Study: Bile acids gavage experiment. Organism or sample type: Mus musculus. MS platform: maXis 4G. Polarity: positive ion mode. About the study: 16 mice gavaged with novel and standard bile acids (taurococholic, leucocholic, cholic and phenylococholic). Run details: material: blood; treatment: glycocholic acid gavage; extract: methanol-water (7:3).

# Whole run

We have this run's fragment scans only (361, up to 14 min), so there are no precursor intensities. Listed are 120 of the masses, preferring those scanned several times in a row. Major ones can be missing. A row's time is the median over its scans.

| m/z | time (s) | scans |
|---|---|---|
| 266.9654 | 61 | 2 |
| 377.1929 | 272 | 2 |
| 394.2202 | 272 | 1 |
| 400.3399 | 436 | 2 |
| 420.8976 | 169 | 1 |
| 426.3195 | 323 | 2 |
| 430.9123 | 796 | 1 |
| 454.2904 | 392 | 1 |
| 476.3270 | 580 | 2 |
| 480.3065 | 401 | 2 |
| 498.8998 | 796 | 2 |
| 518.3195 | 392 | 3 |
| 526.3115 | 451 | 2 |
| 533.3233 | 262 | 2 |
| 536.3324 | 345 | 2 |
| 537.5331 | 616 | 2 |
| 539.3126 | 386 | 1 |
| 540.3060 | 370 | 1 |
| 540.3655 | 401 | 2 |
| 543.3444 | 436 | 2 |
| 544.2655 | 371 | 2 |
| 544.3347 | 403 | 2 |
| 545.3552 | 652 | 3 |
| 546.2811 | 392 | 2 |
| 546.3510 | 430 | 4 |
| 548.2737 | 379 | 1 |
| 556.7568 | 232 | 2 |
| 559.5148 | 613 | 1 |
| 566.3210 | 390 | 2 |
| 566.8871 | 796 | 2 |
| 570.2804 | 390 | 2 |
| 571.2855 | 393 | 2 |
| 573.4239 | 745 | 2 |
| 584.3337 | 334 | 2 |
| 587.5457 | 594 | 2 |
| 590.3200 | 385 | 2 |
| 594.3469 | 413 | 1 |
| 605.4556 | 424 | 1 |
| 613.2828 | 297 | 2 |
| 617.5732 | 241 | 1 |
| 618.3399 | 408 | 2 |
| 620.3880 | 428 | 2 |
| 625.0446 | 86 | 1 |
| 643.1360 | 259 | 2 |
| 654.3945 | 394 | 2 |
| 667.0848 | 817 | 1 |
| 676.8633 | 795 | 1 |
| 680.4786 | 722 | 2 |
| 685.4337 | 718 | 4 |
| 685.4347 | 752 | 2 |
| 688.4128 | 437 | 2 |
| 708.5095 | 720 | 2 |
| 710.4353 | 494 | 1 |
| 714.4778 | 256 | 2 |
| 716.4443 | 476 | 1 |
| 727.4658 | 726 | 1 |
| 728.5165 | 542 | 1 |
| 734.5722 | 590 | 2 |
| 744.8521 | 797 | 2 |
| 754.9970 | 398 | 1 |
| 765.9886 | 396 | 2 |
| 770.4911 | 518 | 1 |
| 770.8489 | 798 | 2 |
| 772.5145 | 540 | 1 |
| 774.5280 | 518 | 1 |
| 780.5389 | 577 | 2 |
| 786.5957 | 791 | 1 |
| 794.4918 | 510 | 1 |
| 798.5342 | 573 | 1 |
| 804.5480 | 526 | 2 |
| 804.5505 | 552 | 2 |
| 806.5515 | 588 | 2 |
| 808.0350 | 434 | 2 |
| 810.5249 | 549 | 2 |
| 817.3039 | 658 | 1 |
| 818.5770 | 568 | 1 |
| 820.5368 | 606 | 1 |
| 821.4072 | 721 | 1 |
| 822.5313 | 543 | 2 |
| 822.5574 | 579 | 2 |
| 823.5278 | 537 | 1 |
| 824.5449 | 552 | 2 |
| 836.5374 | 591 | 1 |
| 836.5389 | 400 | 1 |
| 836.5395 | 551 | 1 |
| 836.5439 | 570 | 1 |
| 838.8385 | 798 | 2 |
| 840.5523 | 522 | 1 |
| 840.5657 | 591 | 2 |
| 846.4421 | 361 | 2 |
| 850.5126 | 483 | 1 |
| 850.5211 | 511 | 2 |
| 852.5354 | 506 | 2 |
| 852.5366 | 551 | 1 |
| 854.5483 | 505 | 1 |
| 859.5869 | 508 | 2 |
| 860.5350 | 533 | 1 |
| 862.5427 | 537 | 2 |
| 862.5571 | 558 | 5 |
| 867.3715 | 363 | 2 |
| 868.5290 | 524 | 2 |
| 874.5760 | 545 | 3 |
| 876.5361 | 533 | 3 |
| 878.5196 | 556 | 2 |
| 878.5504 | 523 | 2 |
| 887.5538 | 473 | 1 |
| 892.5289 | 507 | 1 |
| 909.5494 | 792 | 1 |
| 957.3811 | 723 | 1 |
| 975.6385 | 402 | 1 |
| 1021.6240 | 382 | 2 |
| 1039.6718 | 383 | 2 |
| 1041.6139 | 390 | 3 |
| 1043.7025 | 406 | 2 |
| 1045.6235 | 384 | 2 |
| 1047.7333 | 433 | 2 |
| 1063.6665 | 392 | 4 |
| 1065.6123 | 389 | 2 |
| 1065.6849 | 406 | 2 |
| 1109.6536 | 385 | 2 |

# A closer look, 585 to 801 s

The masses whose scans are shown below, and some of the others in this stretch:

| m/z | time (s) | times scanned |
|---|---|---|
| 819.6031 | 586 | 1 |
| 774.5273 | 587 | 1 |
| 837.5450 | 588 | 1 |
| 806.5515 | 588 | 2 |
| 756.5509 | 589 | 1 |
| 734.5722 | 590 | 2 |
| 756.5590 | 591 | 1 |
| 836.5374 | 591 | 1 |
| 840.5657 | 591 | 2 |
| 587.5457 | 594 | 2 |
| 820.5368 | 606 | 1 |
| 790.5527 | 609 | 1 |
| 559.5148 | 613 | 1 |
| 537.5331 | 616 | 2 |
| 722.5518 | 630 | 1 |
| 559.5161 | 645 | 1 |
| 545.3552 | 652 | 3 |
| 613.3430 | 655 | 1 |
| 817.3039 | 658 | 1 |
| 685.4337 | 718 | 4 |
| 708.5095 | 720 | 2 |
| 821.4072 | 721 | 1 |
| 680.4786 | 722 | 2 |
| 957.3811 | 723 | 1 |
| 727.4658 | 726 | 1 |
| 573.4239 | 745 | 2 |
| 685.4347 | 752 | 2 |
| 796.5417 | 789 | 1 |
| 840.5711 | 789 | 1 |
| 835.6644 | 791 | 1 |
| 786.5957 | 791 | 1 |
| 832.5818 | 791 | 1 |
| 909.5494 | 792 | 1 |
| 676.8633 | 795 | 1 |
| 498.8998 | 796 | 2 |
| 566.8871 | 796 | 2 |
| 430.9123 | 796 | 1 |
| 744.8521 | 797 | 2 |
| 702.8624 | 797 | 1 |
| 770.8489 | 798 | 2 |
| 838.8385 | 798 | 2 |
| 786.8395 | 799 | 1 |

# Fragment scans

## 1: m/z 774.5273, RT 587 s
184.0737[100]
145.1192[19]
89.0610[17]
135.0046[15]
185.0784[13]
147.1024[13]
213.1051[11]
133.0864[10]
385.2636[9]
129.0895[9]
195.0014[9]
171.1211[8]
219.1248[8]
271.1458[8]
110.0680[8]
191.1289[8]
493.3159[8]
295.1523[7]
By mass alone: 147.1024 C7H15O3+, 89.0610 C4H9O2+. Commonly read as 89.0610 (polyethylene glycol unit), though other structures fit.

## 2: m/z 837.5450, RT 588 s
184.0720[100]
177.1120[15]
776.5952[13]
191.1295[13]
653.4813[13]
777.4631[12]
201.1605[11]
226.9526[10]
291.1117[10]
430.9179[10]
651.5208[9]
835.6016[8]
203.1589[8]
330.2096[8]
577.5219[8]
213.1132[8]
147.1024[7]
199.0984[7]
Tentatively the lipid PC 38:7;O2 (C46H78NO10P, [M+H]+). What was isolated is the M+1 isotope of that ion. Estimated probability 0.65.

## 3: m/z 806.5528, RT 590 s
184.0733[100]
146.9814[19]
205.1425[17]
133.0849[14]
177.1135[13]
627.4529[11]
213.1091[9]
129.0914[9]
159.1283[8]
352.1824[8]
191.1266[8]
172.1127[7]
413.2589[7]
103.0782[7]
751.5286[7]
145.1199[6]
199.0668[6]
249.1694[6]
Tentative composition C42H81NO11P+. This scan alone may not settle the call. Estimated probability 0.78.
Peak formulas, by exact mass:
  129.0914 C7H13O2+
  172.1127 C12H14N+
  191.1266 C9H19O4+
  205.1425 C10H21O4+
  249.1694 C12H25O5+
  627.4529 C39H64O4P+

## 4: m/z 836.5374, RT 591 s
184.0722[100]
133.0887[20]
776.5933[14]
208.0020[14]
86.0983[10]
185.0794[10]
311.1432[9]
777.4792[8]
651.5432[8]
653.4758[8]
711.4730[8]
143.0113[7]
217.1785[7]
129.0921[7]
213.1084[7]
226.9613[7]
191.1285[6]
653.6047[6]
Likely formula C46H78NO10P ([M+H]+, ion C46H79NO10P+). Estimated probability 0.74.
Peak formulas, by exact mass:
  129.0921 C7H13O2+
  143.0113 C2H8O5P+
  191.1285 C9H19O4+
  217.1785 C12H25O3+
  711.4730 C43H68O6P+
Candidates for C46H78NO10P [M+H]+, with the chance of each:
  CCCc1oc(CCCCCCCCC(=O)OCC(COP(=O)([O-])OCC[N+](C)(C)C)OC(=O)CCCC=CCC=CCC=CCC=CCCCCCO)c(C)c1C: 14%
  CCCc1oc(CCCCCCCCC(=O)OC(COC(=O)CCCC=CCC=CCC=CCC=CCCCCCO)COP(=O)([O-])OCC[N+](C)(C)C)c(C)c1C: 12%
  something else: 74%

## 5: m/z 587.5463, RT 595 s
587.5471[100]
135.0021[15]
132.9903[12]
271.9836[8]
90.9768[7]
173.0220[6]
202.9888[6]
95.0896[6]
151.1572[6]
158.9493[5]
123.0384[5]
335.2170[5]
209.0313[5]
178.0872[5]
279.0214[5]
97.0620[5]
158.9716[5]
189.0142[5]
Tentative composition C36H72N2NaO2+. Another ion of the same compound would help confirm this.

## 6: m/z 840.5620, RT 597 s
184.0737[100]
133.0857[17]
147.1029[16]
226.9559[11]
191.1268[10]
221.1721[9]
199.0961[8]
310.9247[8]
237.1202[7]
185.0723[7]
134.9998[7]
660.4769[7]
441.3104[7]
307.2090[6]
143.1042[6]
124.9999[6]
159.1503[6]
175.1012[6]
By mass alone: 159.1503 C8H19N2O+.

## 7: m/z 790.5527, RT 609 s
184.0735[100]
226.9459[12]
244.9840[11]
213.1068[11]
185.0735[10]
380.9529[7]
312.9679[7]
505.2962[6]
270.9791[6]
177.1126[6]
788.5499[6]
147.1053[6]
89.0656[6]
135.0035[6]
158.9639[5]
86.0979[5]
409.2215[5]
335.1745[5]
Likely the lipid PC 34:2;O2 (C42H80NO10P, [M+H]+). Estimated probability 0.74.
Peak formulas, by exact mass:
  226.9459 C3H2NO9P+•
  244.9840 C8H6O7P+
  409.2215 C22H33O7+
  505.2962 C25H46O8P+

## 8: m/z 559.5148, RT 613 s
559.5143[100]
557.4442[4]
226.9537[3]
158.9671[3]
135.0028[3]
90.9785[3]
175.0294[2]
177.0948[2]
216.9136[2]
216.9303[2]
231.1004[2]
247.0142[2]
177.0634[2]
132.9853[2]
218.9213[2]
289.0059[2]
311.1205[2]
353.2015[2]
The ion is C34H68N2NaO2+. Another ion of the same compound would help confirm this.

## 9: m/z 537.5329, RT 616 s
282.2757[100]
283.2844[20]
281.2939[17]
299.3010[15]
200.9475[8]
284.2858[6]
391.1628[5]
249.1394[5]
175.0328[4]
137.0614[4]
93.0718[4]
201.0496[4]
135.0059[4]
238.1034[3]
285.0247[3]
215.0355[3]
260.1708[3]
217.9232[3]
The ion is C34H69N2O2+. This scan alone may not settle the call. Much of the strong signal is not assigned to this ion.

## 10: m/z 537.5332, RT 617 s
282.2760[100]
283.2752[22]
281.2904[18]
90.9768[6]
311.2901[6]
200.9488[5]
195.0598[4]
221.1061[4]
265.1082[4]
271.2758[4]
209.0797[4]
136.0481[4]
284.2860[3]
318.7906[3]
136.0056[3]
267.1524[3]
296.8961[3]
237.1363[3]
Tentative composition C34H69N2O2+. Much of the strong signal is not assigned to this ion.

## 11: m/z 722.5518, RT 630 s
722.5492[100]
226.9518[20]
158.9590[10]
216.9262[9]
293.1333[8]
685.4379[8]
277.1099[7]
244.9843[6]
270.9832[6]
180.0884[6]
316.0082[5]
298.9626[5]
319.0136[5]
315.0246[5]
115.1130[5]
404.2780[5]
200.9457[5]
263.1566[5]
The ion is C40H77NNaO8+. Another ion of the same compound would help confirm this.

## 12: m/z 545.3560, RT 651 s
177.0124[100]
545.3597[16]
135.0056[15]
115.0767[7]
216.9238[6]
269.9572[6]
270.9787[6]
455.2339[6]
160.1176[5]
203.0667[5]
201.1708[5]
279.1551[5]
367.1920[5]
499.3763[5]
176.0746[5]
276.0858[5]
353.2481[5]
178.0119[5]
Tentative composition C34H50NaO4+. Much of the strong signal is not assigned to this ion.

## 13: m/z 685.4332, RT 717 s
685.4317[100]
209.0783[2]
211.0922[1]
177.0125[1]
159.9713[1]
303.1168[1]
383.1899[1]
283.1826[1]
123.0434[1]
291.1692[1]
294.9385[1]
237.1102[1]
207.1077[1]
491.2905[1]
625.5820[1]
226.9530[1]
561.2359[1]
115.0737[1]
Tentative composition C42H63NaO4P+. Another ion of the same compound would help confirm this.

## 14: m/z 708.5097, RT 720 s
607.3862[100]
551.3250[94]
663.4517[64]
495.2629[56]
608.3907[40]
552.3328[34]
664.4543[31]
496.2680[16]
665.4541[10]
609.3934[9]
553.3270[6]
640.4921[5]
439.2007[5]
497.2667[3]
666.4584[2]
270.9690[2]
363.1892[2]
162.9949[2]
Candidate ion formulas, none certain: C37H75NO9P+ 0.16.

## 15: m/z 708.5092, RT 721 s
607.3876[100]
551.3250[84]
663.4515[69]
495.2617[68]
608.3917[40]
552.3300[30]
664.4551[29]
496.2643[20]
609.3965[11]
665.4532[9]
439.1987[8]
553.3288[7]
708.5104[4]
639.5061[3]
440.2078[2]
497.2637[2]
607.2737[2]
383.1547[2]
Candidate ion formulas, none certain: C37H75NO9P+ 0.14.

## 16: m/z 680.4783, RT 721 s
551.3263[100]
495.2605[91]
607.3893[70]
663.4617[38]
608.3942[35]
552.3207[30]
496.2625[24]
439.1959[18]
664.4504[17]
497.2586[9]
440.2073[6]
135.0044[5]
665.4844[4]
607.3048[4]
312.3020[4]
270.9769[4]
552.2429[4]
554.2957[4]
Tentative composition C42H67NO4P+. Estimated probability 0.86.
Peak formulas, by exact mass:
  551.3263 C34H48O4P+ (loss of C8H19N)
  552.3207 C33H47NO4P+ (loss of C9H20)
  607.3893 C38H56O4P+ (loss of C4H11N)
  664.4504 C41H63NO4P+ (loss of CH4)

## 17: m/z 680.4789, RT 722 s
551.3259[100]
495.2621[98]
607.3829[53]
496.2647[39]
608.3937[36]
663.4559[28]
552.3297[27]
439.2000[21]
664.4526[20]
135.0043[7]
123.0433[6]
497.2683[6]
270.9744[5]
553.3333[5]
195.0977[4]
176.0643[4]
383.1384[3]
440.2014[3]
Tentative composition C42H67NO4P+.

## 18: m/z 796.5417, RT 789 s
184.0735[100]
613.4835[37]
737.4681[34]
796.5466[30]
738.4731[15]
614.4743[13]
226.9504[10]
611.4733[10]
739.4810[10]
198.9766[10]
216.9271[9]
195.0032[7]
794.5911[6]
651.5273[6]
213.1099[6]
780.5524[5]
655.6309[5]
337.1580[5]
Likely formula C44H78NO9P ([M+H]+, ion C44H79NO9P+). Estimated probability 0.74. Class: Glycerophospholipids.

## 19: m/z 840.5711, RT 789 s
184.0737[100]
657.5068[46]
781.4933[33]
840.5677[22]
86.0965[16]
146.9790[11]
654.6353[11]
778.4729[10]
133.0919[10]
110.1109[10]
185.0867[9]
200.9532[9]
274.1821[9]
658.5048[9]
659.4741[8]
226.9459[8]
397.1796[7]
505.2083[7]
Likely formula C46H82NO10P ([M+H]+, ion C46H83NO10P+). Estimated probability 0.72.
Peak formulas, by exact mass:
  86.0965 C5H12N+
  146.9790 C3HNO6+•
  274.1821 C17H24NO2+
  654.6353 C45H82O2+•
  840.5677 precursor
Candidates for C46H83NO10P [M+H]+, with the chance of each:
  CCCCCC=CCC1OC1CCCCCCCC(=O)OC(COC(=O)CCCCCCCCCCc1oc(CCC)c(C)c1C)COP(=O)(O)OCC[N+](C)(C)C: 6%
  CCCCCC1OC1CC=CCCCCCCCC(=O)OC(COC(=O)CCCCCCCCCCc1oc(CCC)c(C)c1C)COP(=O)(O)OCC[N+](C)(C)C: 4%
  CCCCCC1OC1CC=CCCCCCCCC(=O)OCC(COP(=O)(O)OCC[N+](C)(C)C)OC(=O)CCCCCCCCCCc1oc(CCC)c(C)c1C: 4%
  CCCCCC=CCC1OC1CCCCCCCC(=O)OCC(COP(=O)(O)OCC[N+](C)(C)C)OC(=O)CCCCCCCCCCc1oc(CCC)c(C)c1C: 4%
  CCCCCc1oc(CCCCCCCCC(=O)OCC(COP(=O)(O)OCC[N+](C)(C)C)OC(=O)CCCCCCCC=CCC2OC2CCCCC)c(C)c1C: 4%
  something else: 78%

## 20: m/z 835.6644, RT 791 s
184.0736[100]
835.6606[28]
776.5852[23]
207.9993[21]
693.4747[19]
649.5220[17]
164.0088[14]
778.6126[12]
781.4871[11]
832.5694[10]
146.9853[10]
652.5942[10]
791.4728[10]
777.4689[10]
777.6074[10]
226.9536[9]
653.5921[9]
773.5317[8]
Likely the lipid SM 44:5;O2 (C49H91N2O6P, [M+H]+). Estimated probability 0.74.
Peak formulas, by exact mass:
  146.9853 C4H4O4P+
  207.9993 C5H7NO6P+
  649.5220 C39H72NO4P+•
  778.6126 C46H85NO6P+ (loss of C3H7N)
  835.6606 precursor

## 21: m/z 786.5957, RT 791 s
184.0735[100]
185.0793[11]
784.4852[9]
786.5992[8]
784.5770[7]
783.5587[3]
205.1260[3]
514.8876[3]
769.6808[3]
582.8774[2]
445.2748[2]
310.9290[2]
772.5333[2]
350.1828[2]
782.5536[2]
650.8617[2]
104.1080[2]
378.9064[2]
[M+H]+ of PC 36:2, C44H84NO8P (rule-based lipid annotation).

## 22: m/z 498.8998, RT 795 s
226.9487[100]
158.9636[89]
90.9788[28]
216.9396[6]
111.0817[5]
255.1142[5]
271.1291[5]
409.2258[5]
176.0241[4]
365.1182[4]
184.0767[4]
Likely salt cluster ion. Estimated probability 0.96.

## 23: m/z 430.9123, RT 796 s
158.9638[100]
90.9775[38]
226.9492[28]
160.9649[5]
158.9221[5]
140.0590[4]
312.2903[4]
Likely salt cluster ion. Estimated probability 0.84.

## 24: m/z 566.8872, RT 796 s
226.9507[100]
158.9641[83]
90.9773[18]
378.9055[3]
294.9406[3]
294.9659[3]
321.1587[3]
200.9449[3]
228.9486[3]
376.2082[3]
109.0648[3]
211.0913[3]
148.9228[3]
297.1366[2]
Likely salt cluster ion. Estimated probability 0.80.

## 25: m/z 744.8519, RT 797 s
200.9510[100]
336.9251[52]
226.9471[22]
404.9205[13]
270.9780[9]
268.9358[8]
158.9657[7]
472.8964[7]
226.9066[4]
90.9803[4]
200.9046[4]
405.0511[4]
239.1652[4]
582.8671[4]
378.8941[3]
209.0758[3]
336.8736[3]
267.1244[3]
Reads as salt cluster ion (C8H13O22PNa11+). Estimated probability 0.62.

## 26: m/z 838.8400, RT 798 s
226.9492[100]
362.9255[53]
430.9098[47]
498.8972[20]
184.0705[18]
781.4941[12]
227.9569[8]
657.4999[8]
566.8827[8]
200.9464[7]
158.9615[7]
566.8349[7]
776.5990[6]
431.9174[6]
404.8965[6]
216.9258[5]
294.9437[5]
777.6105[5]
Likely salt cluster ion. Estimated probability 0.89.

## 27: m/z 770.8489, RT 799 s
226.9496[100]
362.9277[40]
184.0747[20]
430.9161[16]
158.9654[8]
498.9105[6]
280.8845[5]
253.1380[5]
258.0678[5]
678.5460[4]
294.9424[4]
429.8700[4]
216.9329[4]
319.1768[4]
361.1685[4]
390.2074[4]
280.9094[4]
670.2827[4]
Likely salt cluster ion. This scan alone may not settle the call. Estimated probability 0.88.

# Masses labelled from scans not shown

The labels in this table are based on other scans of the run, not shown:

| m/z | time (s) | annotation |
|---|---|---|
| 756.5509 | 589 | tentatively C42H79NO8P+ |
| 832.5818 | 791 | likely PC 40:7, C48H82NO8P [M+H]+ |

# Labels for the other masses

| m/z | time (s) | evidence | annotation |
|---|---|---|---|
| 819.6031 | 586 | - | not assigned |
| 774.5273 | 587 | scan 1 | not assigned |
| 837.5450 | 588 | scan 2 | perhaps an isotope peak of C46H79NO10P+ |
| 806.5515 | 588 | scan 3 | tentatively C42H81NO11P+ |
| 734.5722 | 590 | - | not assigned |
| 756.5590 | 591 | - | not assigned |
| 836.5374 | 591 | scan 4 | probably C46H78NO10P [M+H]+ |
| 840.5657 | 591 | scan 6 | not assigned |
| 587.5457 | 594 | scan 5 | tentatively C36H72N2NaO2+ |
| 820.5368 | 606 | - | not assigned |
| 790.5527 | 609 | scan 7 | likely PC 34:2;O2, C42H80NO10P [M+H]+ |
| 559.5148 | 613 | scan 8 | probably C34H68N2NaO2+ |
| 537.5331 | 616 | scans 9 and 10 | probably C34H69N2O2+ (the spectrum may be mixed) |
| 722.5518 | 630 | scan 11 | probably C40H77NNaO8+ |
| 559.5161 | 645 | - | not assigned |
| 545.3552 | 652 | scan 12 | tentatively C34H50NaO4+ (the spectrum may be mixed) |
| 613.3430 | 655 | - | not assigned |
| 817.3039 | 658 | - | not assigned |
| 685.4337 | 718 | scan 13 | tentatively C42H63NaO4P+ |
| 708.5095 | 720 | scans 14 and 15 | not assigned |
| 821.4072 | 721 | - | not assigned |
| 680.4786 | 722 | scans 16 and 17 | tentatively C42H67NO4P+ |
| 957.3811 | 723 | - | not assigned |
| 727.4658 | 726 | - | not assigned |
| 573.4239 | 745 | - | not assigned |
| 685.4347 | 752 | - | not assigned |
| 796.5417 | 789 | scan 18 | probably C44H78NO9P [M+H]+ |
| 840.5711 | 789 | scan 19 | probably C46H82NO10P [M+H]+ |
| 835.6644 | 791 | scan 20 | likely SM 44:5;O2, C49H91N2O6P [M+H]+ |
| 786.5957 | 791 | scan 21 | PC 36:2, C44H84NO8P [M+H]+ |
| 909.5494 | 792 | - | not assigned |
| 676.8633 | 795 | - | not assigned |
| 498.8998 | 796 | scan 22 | probably a salt cluster ion |
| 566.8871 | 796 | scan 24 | probably a salt cluster ion |
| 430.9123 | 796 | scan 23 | probably a salt cluster ion |
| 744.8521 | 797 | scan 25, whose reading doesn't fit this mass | not assigned |
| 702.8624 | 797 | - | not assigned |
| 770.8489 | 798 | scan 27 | probably a salt cluster ion |
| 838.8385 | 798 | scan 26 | probably a salt cluster ion |
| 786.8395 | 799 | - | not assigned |